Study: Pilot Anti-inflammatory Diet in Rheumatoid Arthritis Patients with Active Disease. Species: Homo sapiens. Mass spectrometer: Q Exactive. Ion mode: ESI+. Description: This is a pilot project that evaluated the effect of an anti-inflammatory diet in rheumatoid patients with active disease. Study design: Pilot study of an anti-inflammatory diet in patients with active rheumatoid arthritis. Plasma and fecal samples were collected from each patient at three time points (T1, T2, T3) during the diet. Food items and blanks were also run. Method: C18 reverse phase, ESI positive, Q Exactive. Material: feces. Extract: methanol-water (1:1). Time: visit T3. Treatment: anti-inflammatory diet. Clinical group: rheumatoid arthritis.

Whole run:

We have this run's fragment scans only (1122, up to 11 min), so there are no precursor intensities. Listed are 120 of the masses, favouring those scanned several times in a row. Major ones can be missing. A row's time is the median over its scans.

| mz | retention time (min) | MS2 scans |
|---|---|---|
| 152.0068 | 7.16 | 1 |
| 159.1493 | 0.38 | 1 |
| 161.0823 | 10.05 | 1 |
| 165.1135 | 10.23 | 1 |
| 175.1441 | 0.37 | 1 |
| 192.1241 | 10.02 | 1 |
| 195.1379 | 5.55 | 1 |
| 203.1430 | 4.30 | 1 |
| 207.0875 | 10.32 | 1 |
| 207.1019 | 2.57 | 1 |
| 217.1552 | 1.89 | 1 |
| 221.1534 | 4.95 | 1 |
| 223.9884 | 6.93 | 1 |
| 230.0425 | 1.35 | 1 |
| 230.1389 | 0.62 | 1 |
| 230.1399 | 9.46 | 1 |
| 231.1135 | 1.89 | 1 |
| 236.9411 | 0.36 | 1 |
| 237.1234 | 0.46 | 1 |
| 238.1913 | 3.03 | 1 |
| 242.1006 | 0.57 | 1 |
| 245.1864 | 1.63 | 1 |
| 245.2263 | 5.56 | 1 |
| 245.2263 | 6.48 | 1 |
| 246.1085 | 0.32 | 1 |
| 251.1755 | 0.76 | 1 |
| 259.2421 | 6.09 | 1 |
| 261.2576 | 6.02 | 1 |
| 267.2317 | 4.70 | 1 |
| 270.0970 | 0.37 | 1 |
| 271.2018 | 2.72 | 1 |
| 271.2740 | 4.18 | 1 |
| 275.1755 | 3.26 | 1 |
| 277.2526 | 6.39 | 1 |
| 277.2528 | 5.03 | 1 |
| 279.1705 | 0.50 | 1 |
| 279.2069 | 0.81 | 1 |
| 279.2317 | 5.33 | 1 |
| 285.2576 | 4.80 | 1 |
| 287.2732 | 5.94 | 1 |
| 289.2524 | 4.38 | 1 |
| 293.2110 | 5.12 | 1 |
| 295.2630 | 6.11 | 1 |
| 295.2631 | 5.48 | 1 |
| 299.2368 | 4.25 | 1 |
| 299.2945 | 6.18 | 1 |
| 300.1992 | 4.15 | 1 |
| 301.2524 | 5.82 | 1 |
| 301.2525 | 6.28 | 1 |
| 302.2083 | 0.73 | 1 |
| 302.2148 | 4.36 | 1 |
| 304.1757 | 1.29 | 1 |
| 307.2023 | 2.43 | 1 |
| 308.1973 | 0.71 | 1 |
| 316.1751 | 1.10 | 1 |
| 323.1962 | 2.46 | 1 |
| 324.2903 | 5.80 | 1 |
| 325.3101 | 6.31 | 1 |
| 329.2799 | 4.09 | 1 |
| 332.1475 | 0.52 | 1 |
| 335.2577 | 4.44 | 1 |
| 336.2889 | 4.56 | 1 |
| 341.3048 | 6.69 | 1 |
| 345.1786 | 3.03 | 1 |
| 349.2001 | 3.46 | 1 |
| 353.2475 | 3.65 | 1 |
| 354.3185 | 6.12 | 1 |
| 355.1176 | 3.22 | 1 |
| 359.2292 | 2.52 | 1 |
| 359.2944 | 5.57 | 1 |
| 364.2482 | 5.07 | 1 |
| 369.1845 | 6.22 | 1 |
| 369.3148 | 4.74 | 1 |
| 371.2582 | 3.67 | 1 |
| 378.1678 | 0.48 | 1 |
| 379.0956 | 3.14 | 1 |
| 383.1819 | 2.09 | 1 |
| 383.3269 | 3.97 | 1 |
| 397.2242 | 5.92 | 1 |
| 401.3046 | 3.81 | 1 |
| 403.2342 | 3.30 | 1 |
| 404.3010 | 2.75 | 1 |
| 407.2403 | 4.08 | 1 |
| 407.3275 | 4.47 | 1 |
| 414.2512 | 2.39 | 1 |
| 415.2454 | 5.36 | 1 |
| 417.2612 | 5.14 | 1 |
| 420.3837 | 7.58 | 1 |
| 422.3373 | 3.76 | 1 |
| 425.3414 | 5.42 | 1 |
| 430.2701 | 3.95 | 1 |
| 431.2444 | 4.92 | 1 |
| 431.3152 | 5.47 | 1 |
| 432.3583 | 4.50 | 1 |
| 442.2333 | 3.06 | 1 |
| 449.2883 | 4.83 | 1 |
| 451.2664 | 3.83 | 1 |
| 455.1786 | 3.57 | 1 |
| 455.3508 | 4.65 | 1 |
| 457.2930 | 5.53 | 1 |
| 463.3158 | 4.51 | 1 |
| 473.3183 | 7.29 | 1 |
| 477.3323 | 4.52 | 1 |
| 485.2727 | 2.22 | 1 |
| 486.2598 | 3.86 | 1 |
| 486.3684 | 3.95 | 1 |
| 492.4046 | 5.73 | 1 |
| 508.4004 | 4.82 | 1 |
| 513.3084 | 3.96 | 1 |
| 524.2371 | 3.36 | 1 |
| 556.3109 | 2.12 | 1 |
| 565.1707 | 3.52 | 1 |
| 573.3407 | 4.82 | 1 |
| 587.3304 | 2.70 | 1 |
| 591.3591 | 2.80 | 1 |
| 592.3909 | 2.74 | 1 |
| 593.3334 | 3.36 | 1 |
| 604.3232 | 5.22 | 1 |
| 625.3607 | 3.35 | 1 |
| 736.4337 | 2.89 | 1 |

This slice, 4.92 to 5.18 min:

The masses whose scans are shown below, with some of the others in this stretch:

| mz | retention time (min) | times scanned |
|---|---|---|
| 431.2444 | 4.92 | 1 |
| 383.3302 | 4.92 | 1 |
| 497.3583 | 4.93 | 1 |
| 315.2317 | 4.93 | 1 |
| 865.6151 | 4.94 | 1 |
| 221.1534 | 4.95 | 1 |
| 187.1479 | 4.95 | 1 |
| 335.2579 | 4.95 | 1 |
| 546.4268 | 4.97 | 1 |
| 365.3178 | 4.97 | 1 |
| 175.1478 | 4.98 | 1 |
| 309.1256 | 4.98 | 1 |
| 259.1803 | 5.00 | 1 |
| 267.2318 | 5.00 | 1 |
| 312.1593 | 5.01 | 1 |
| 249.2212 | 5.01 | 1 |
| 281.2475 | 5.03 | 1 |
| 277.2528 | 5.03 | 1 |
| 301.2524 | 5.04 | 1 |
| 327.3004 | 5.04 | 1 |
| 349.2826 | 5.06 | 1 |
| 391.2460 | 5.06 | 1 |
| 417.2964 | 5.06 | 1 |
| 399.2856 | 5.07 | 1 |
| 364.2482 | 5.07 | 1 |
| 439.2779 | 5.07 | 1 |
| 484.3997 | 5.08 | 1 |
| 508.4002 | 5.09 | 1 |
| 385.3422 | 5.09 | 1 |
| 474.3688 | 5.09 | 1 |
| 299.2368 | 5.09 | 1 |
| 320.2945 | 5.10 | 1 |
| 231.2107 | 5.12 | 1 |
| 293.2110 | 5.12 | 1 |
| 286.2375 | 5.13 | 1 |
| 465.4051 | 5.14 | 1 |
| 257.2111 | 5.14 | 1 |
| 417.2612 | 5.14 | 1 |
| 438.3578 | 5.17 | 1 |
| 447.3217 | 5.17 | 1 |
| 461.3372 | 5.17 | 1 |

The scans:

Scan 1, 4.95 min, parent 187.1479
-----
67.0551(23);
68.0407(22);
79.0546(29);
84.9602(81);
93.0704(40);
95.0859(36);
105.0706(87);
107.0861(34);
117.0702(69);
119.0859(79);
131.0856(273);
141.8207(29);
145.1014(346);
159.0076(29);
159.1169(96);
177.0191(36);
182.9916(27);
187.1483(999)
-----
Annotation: The ion is C14H19+.
Fragment ions:
  67.0551: C5H7+ (C9H12 lost)
  79.0546: C6H7+ (C8H12 lost)
  93.0704: C7H9+ (C7H10 lost)
  95.0859: C7H11+ (C7H8 lost)
  105.0706: C8H9+ (C6H10 lost)
  107.0861: C8H11+ (C6H8 lost)
  117.0702: C9H9+ (C5H10 lost)
  119.0859: C9H11+ (C5H8 lost)
  131.0856: C10H11+ (C4H8 lost)
  145.1014: C11H13+ (C3H6 lost)
  159.1169: C12H15+ (C2H4 lost)
  187.1483: C14H19+ precursor

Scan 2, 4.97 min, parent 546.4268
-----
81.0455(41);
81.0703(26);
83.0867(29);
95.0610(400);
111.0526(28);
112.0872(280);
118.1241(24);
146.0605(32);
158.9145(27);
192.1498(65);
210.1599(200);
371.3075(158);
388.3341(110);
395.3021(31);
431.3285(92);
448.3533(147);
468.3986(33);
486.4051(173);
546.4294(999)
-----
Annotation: Tentative composition C32H56N3O4+.
Fragment ions:
  81.0455: C4H5N2+
  81.0703: C6H9+
  83.0867: C6H11+
  95.0610: C5H7N2+
  112.0872: C5H10N3+
  146.0605: C9H8NO+
  192.1498: C11H18N3+
  210.1599: C11H20N3O+
  371.3075: C24H39N2O+ (C8H17NO3 lost)
  388.3341: C24H42N3O+ (C8H14O3 lost)
  431.3285: C26H43N2O3+ (C6H13NO lost)
  448.3533: C26H46N3O3+ (C6H10O lost)
  486.4051: C30H52N3O2+ (C2H4O2 lost)
  546.4294: C32H56N3O4+ precursor

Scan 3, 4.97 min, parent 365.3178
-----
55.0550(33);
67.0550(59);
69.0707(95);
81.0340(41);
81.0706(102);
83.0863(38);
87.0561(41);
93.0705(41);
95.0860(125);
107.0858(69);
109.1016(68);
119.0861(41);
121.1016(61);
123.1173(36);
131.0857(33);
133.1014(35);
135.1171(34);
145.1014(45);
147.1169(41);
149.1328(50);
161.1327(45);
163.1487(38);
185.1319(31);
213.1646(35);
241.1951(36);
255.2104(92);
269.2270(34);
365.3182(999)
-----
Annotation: The ion is best explained as C22H41N2O2+.
Fragment ions:
  55.0550: C4H7+
  67.0550: C5H7+
  69.0707: C5H9+
  81.0340: C5H5O+
  81.0706: C6H9+
  83.0863: C6H11+
  87.0561: C3H7N2O+
  93.0705: C7H9+
  95.0860: C7H11+
  107.0858: C8H11+
  109.1016: C8H13+
  119.0861: C9H11+
  121.1016: C9H13+
  123.1173: C9H15+
  131.0857: C10H11+
  133.1014: C10H13+
  135.1171: C10H15+
  145.1014: C11H13+
  147.1169: C11H15+
  149.1328: C11H17+
  161.1327: C12H17+
  163.1487: C12H19+
  255.2104: C19H27+
  269.2270: C20H29+
  365.3182: C22H41N2O2+ precursor

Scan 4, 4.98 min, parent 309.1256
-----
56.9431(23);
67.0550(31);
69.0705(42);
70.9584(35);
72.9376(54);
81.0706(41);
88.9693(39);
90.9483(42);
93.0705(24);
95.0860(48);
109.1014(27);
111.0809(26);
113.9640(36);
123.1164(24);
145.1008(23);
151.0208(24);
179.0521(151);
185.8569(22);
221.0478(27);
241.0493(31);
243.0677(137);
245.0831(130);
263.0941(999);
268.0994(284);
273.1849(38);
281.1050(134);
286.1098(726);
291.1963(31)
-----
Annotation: Probably not a sample metabolite as such: iron adduct ion, FeC14H25N2O2+.

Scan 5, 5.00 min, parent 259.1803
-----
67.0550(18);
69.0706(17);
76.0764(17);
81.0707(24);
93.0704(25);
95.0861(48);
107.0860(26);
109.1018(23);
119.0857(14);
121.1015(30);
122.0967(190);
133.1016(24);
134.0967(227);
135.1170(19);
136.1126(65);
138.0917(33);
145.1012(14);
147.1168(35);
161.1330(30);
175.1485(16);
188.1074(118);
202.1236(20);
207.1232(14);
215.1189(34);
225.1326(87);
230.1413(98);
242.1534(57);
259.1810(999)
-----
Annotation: The ion is C16H23N2O+.
Structure candidates for C16H22N2O [M+H]+, most likely first:
  CCC1=C(C)C(=O)NC1=Cc1[nH]c(C)c(CC)c1C 0.11
  not listed 0.89
Fragment ions:
  67.0550: C5H7+ (C11H16N2O lost)
  69.0706: C5H9+ (C11H14N2O lost)
  76.0764: C3H10NO+ (C13H13N lost)
  81.0707: C6H9+ (C10H14N2O lost)
  93.0704: C7H9+ (C9H14N2O lost)
  95.0861: C7H11+ (C9H12N2O lost)
  107.0860: C8H11+ (C8H12N2O lost)
  109.1018: C8H13+ (C8H10N2O lost)
  119.0857: C9H11+ (C7H12N2O lost)
  121.1015: C9H13+ (C7H10N2O lost)
  122.0967: C8H12N+ (C8H11NO lost)
  133.1016: C10H13+ (C6H10N2O lost)
  134.0967: C9H12N+ (C7H11NO lost)
  135.1170: C10H15+ (C6H8N2O lost)
  136.1126: C9H14N+ (C7H9NO lost)
  138.0917: C8H12NO+ (C8H11N lost)
  145.1012: C11H13+ (C5H10N2O lost)
  147.1168: C11H15+ (C5H8N2O lost)
  161.1330: C12H17+ (C4H6N2O lost)
  175.1485: C13H19+ (C3H4N2O lost)
  188.1074: C12H14NO+ (C4H9N lost)
  202.1236: C13H16NO+ (C3H7N lost)
  215.1189: C13H15N2O+ (C3H8 lost)
  230.1413: C14H18N2O+•
  259.1810: C16H23N2O+ precursor

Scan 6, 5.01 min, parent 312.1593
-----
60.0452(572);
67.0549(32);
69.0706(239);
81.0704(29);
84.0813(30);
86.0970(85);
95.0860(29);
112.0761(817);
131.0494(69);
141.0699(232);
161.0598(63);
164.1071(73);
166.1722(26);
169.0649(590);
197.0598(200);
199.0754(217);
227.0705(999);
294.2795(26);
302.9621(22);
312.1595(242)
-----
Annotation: Tentatively Piperettine, O=C(C=CC=CC=Cc1ccc2c(c1)OCO2)N1CCCCC1 (C19H21NO3, [M+H]+).
Structure candidates for C19H21NO3 [M+H]+, most likely first:
  Piperettine, O=C(C=CC=CC=Cc1ccc2c(c1)OCO2)N1CCCCC1 0.54
  not listed 0.46
Fragment ions:
  60.0452: C2H6NO+
  69.0706: C5H9+
  86.0970: C5H12N+
  112.0761: C6H10NO+
  131.0494: C9H7O+ (C10H15NO2 lost)
  141.0699: C11H9+ (C8H13NO3 lost)
  161.0598: C10H9O2+ (C9H13NO lost)
  164.1071: C10H14NO+ (C9H8O2 lost)
  169.0649: C12H9O+ (C7H13NO2 lost)
  197.0598: C13H9O2+ (C6H13NO lost)
  199.0754: C13H11O2+ (C6H11NO lost)
  227.0705: C14H11O3+ (C5H11N lost)
  312.1595: C19H22NO3+ precursor

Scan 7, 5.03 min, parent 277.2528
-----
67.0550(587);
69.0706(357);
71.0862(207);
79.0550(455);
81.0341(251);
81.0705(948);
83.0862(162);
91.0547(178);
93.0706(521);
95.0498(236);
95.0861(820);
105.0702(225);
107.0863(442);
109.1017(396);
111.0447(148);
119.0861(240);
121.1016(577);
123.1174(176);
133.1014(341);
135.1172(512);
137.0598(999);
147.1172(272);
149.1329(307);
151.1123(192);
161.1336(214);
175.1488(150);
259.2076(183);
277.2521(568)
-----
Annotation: The ion is C19H33O+.
Structure candidates for C19H32O [M+H]+, most likely first:
  5alpha-Androstan-3beta-ol, CC12CCCC1C1CCC3CC(O)CCC3(C)C1CC2 0.11
  not listed 0.89
Fragment ions:
  67.0550: C5H7+
  69.0706: C5H9+
  71.0862: C5H11+
  79.0550: C6H7+ (C13H26O lost)
  81.0341: C5H5O+ (C14H28 lost)
  81.0705: C6H9+ (C13H24O lost)
  83.0862: C6H11+ (C13H22O lost)
  91.0547: C7H7+ (C12H26O lost)
  93.0706: C7H9+ (C12H24O lost)
  95.0498: C6H7O+ (C13H26 lost)
  95.0861: C7H11+ (C12H22O lost)
  105.0702: C8H9+ (C11H24O lost)
  107.0863: C8H11+ (C11H22O lost)
  109.1017: C8H13+ (C11H20O lost)
  119.0861: C9H11+ (C10H22O lost)
  121.1016: C9H13+ (C10H20O lost)
  123.1174: C9H15+ (C10H18O lost)
  133.1014: C10H13+ (C9H20O lost)
  135.1172: C10H15+ (C9H18O lost)
  147.1172: C11H15+ (C8H18O lost)
  149.1329: C11H17+ (C8H16O lost)
  151.1123: C10H15O+ (C9H18 lost)
  161.1336: C12H17+ (C7H16O lost)
  175.1488: C13H19+ (C6H14O lost)
  277.2521: C19H33O+ precursor

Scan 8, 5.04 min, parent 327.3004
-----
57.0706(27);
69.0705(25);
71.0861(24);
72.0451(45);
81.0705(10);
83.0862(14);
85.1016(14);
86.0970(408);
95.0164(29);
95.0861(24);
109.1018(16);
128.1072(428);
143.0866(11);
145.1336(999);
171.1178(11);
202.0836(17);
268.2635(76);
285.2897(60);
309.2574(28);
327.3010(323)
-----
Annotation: Likely formula C19H38N2O2 ([M+H]+, ion C19H39N2O2+).
Structure candidates for C19H38N2O2 [M+H]+, most likely first:
  CCCCCCCCCCCC(=O)NCCCCCNC(C)=O (in silico) 0.21
  not listed 0.79
Fragment ions:
  72.0451: C3H6NO+
  86.0970: C5H12N+
  128.1072: C7H14NO+ (C12H25NO lost)
  145.1336: C7H17N2O+ (C12H22O lost)
  268.2635: C17H34NO+ (C2H5NO lost)
  285.2897: C17H37N2O+ (C2H2O lost)
  327.3010: C19H39N2O2+ precursor

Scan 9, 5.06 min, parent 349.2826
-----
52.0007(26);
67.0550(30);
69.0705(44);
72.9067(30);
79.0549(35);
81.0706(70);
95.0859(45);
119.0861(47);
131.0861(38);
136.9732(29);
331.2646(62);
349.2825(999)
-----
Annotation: Comes out with scan 8, and the two masses fit one molecule, C19H38N2O2, as [M+H]+ there and [M+Na]+ here. So this ion is probably C19H38N2NaO2+.
Fragment ions:
  67.0550: C5H7+
  69.0705: C5H9+
  79.0549: C6H7+
  81.0706: C6H9+
  95.0859: C7H11+
  119.0861: C9H11+
  131.0861: C10H11+
  349.2825: C19H38N2NaO2+ precursor

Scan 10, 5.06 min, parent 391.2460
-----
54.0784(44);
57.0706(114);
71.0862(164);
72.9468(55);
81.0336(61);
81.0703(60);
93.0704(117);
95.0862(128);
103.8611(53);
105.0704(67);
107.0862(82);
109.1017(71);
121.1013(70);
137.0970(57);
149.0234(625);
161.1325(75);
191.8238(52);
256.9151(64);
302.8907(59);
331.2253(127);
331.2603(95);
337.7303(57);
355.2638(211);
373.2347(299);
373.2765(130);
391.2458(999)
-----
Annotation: Tentative composition C21H36NaO5+.
Structure candidates for C21H36O5 [M+Na]+, most likely first:
  Carboprost, CCCCCC(C)(O)C=CC1C(O)CC(O)C1CC=CCCCC(=O)O 0.10
  not listed 0.90
Fragment ions:
  57.0706: C4H9+
  71.0862: C5H11+
  81.0336: C5H5O+
  81.0703: C6H9+
  93.0704: C7H9+
  95.0862: C7H11+
  105.0704: C8H9+
  107.0862: C8H11+
  109.1017: C8H13+
  121.1013: C9H13+
  137.0970: C9H13O+
  149.0234: C8H5O3+
  161.1325: C12H17+
  331.2253: C19H32NaO3+ (C2H4O2 lost)
  373.2347: C21H34NaO4+ (H2O lost)
  391.2458: C21H36NaO5+ precursor

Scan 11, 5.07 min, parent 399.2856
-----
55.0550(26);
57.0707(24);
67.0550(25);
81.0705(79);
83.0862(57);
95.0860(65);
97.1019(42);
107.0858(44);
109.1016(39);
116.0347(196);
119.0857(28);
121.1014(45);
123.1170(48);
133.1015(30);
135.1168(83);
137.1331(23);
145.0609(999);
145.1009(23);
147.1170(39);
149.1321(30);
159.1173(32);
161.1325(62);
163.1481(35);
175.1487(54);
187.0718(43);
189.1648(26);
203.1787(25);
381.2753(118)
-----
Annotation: The ion is C21H39N2O5+.
Fragment ions:
  81.0705: C6H9+
  83.0862: C6H11+
  95.0860: C7H11+
  97.1019: C7H13+
  107.0858: C8H11+
  116.0347: C4H6NO3+
  121.1014: C9H13+
  123.1170: C9H15+
  135.1168: C10H15+
  145.0609: C5H9N2O3+
  161.1325: C12H17+
  175.1487: C13H19+
  187.0718: C7H11N2O4+
  381.2753: C21H37N2O4+ (H2O lost)

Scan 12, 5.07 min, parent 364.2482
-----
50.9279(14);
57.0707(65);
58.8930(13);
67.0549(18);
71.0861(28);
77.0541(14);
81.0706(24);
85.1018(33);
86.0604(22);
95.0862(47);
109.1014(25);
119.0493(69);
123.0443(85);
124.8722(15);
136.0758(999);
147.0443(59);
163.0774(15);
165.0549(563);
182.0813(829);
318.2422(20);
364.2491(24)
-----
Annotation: [M+H]+, C21H33NO4, Oc1ccc(CC(NC(=O)CCCCCCCCCCC)C(=O)O)cc1, N-Dodecanoyl-L-Tyrosine [level 2] Chain, branch and double-bond positions are not determined.
Fragment ions:
  57.0707: C4H9+
  67.0549: C5H7+
  71.0861: C5H11+
  81.0706: C6H9+
  85.1018: C6H13+
  95.0862: C7H11+
  109.1014: C8H13+
  119.0493: C8H7O+
  123.0443: C7H7O2+
  136.0758: C8H10NO+
  147.0443: C9H7O2+
  165.0549: C9H9O3+ (C12H25NO lost)
  182.0813: C9H12NO3+ (C12H22O lost)
  318.2422: C20H32NO2+ (CH2O2 lost)
  364.2491: C21H34NO4+ precursor

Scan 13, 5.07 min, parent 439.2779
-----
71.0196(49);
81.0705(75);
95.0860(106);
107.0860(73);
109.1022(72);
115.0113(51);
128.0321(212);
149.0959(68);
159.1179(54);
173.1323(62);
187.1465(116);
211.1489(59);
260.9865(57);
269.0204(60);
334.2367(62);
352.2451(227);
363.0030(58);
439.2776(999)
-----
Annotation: Likely formula C21H40N2O6 ([M+Na]+, ion C21H40N2NaO6+). A better scan would help confirm this.
Structure candidates for C21H40N2O6 [M+Na]+, most likely first:
  CCCCCCCCCCCCCC(O)CC(=O)NCC(=O)NC(CO)C(=O)O (in silico) 0.08
  CC(C)CCCCCCCCCCC(O)CC(=O)NCC(=O)NC(CO)C(=O)O (in silico) 0.07
  not listed 0.85
Fragment ions:
  81.0705: C6H9+
  95.0860: C7H11+
  107.0860: C8H11+
  109.1022: C8H13+
  128.0321: C3H7NNaO3+
  149.0959: C10H13O+
  159.1179: C12H15+
  173.1323: C13H17+
  211.1489: C16H19+
  334.2367: C18H33NNaO3+ (C3H7NO3 lost)
  352.2451: C18H35NNaO4+ (C3H5NO2 lost)
  439.2776: C21H40N2NaO6+ precursor

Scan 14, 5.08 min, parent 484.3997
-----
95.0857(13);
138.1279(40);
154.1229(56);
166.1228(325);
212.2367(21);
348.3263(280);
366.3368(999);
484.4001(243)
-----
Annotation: The ion is C28H54NO5+.
Fragment ions:
  138.1279: C9H16N+
  154.1229: C9H16NO+
  166.1228: C10H16NO+
  348.3263: C23H42NO+ (C5H12O4 lost)
  366.3368: C23H44NO2+ (C5H10O3 lost)
  484.4001: C28H54NO5+ precursor

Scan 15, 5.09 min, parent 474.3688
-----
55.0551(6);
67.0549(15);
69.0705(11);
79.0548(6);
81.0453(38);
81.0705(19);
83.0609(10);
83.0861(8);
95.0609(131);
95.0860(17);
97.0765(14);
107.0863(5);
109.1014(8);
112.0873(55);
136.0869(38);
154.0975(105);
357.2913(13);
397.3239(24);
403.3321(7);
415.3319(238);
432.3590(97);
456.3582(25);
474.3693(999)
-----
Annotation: Tentative composition C28H48N3O3+.
Fragment ions:
  67.0549: C5H7+
  69.0705: C5H9+
  81.0453: C4H5N2+
  81.0705: C6H9+
  83.0609: C4H7N2+
  95.0609: C5H7N2+
  95.0860: C7H11+
  97.0765: C5H9N2+
  112.0873: C5H10N3+
  136.0869: C7H10N3+
  154.0975: C7H12N3O+
  357.2913: C23H37N2O+ (C5H11NO2 lost)
  397.3239: C26H41N2O+ (C2H7NO2 lost)
  415.3319: C26H43N2O2+ (C2H5NO lost)
  432.3590: C26H46N3O2+ (C2H2O lost)
  456.3582: C28H46N3O2+ (H2O lost)
  474.3693: C28H48N3O3+ precursor

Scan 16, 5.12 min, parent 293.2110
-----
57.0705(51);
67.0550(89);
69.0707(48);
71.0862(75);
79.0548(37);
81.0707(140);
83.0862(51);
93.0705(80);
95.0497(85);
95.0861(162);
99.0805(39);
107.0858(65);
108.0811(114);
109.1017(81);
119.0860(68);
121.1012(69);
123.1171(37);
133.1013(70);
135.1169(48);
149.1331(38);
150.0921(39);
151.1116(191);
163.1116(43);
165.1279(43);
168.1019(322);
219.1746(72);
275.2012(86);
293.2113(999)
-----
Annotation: The ion is C18H29O3+.
Fragment ions:
  57.0705: C4H9+
  67.0550: C5H7+
  69.0707: C5H9+
  71.0862: C5H11+
  79.0548: C6H7+
  81.0707: C6H9+
  83.0862: C6H11+
  93.0705: C7H9+
  95.0497: C6H7O+ (C12H22O2 lost)
  95.0861: C7H11+ (C11H18O3 lost)
  99.0805: C6H11O+ (C12H18O2 lost)
  107.0858: C8H11+ (C10H18O3 lost)
  109.1017: C8H13+ (C10H16O3 lost)
  119.0860: C9H11+ (C9H18O3 lost)
  121.1012: C9H13+ (C9H16O3 lost)
  123.1171: C9H15+ (C9H14O3 lost)
  133.1013: C10H13+ (C8H16O3 lost)
  135.1169: C10H15+ (C8H14O3 lost)
  149.1331: C11H17+ (C7H12O3 lost)
  151.1116: C10H15O+ (C8H14O2 lost)
  163.1116: C11H15O+ (C7H14O2 lost)
  165.1279: C11H17O+ (C7H12O2 lost)
  219.1746: C15H23O+ (C3H6O2 lost)
  275.2012: C18H27O2+ (H2O lost)
  293.2113: C18H29O3+ precursor

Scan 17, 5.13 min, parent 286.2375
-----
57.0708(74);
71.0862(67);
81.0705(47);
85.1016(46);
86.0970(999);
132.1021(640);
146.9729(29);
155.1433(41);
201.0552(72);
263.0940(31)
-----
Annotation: Tentatively 2-(decanoylamino)hexanoic acid, CCCCCCCCCC(=O)NC(CCCC)C(=O)O or a related isomer (C16H31NO3, [M+H]+).
Fragment ions:
  57.0708: C4H9+
  71.0862: C5H11+
  81.0705: C6H9+
  85.1016: C6H13+
  86.0970: C5H12N+
  132.1021: C6H14NO2+ (C10H18O lost)
  155.1433: C10H19O+ (C6H13NO2 lost)

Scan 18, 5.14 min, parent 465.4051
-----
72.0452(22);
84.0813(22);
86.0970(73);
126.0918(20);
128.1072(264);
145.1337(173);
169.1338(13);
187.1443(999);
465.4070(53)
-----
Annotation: Level 4: C28H52N2O3 | [M+H]+.
Fragment ions:
  86.0970: C5H12N+
  128.1072: C7H14NO+
  145.1337: C7H17N2O+
  187.1443: C9H19N2O2+
  465.4070: C28H53N2O3+ precursor

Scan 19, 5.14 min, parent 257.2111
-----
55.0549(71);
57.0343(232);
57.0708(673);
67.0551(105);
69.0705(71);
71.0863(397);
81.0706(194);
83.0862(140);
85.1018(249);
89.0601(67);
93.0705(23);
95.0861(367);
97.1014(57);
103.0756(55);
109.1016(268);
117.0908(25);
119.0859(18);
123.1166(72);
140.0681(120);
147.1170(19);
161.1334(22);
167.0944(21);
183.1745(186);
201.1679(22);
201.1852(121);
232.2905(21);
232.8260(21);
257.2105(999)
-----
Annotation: MG 12:0, C15H30O4, [M+H-H2O]+ (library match).
Fragment ions:
  55.0549: C4H7+
  57.0343: C3H5O+
  57.0708: C4H9+
  67.0551: C5H7+ (C10H22O3 lost)
  69.0705: C5H9+ (C10H20O3 lost)
  71.0863: C5H11+ (C10H18O3 lost)
  81.0706: C6H9+ (C9H20O3 lost)
  83.0862: C6H11+ (C9H18O3 lost)
  85.1018: C6H13+ (C9H16O3 lost)
  93.0705: C7H9+
  95.0861: C7H11+ (C8H18O3 lost)
  97.1014: C7H13+ (C8H16O3 lost)
  103.0756: C5H11O2+ (C10H18O lost)
  109.1016: C8H13+ (C7H16O3 lost)
  117.0908: C6H13O2+ (C9H16O lost)
  123.1166: C9H15+ (C6H14O3 lost)
  161.1334: C12H17+
  183.1745: C12H23O+ (C3H6O2 lost)
  201.1852: C12H25O2+ (C3H4O lost)
  257.2105: C15H29O3+ precursor

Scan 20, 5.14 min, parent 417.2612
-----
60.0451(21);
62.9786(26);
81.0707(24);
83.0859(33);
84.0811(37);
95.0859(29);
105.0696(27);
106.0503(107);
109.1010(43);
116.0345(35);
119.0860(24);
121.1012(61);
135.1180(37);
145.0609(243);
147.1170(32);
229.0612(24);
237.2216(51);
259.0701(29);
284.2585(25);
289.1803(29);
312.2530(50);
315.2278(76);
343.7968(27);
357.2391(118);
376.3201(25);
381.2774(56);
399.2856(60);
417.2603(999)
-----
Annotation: Low-mass fragments fit 147.1170 C11H15+, 145.0609 C5H9N2O3+, 121.1012 C9H13+, 119.0860 C9H11+, 116.0345 C4H6NO3+, 109.1010 C8H13+, 106.0503 C3H8NO3+, 105.0696 C8H9+, 95.0859 C7H11+, 84.0811 C5H10N+, 83.0859 C6H11+, 81.0707 C6H9+, 60.0451 C2H6NO+. Commonly read as 84.0811 (lysine or pipecolate immonium), though other structures fit.

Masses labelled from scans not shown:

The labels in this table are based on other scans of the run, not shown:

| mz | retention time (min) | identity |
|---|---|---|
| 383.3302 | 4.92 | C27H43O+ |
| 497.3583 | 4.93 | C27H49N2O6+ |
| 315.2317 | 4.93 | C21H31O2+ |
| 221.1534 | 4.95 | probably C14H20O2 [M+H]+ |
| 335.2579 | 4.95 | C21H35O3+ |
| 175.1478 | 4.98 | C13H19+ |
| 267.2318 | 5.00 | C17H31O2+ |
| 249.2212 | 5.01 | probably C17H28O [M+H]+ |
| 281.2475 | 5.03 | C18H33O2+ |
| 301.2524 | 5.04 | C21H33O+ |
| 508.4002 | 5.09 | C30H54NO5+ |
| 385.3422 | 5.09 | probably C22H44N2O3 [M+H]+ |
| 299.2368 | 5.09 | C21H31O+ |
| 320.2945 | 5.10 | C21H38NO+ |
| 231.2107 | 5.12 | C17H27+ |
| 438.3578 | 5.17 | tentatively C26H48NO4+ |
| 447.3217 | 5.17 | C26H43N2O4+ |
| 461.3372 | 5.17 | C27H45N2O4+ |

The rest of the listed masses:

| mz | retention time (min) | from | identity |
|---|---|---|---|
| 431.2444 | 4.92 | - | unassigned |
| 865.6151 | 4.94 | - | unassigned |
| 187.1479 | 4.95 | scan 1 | C14H19+ |
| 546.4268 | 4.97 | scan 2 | tentatively C32H56N3O4+ |
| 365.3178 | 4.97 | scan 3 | C22H41N2O2+ |
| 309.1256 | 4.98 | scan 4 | probably an iron adduct ion |
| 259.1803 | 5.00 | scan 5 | C16H23N2O+ |
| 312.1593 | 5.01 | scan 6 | tentatively Piperettine, C19H21NO3 [M+H]+ |
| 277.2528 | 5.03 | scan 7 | C19H33O+ |
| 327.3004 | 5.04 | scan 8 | probably C19H38N2O2 [M+H]+ |
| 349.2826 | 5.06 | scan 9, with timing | probably [M+Na]+ of the molecule that gives 327.3004 (C19H38N2O2) |
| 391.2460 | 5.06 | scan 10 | tentatively C21H36NaO5+ |
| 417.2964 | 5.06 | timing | probably [M+H]+ of the molecule that gives 439.2779 (C21H40N2O6) |
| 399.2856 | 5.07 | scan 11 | C21H39N2O5+ |
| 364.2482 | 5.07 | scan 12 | putatively N-Dodecanoyl-L-Tyrosine or an isomer, C21H33NO4 [M+H]+ |
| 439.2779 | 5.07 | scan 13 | probably C21H40N2O6 [M+Na]+ |
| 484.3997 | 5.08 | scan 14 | C28H54NO5+ |
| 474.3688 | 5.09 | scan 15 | tentatively C28H48N3O3+ |
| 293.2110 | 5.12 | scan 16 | C18H29O3+ |
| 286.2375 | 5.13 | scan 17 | tentatively 2-(decanoylamino)hexanoic acid or an isomer, C16H31NO3 [M+H]+ |
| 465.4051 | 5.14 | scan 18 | probably C28H52N2O3 [M+H]+ |
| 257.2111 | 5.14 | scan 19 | putatively MG 12:0, C15H30O4 [M+H-H2O]+ |
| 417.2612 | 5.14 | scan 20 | unassigned |

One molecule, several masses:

- At 5.04 min, 2 masses probably come from one molecule, C19H38N2O2: 327.3004 [M+H]+ and 349.2826 [M+Na]+.
- At 5.07 min, 2 masses probably come from one molecule, C21H40N2O6: 439.2779 [M+Na]+ and 417.2964 [M+H]+.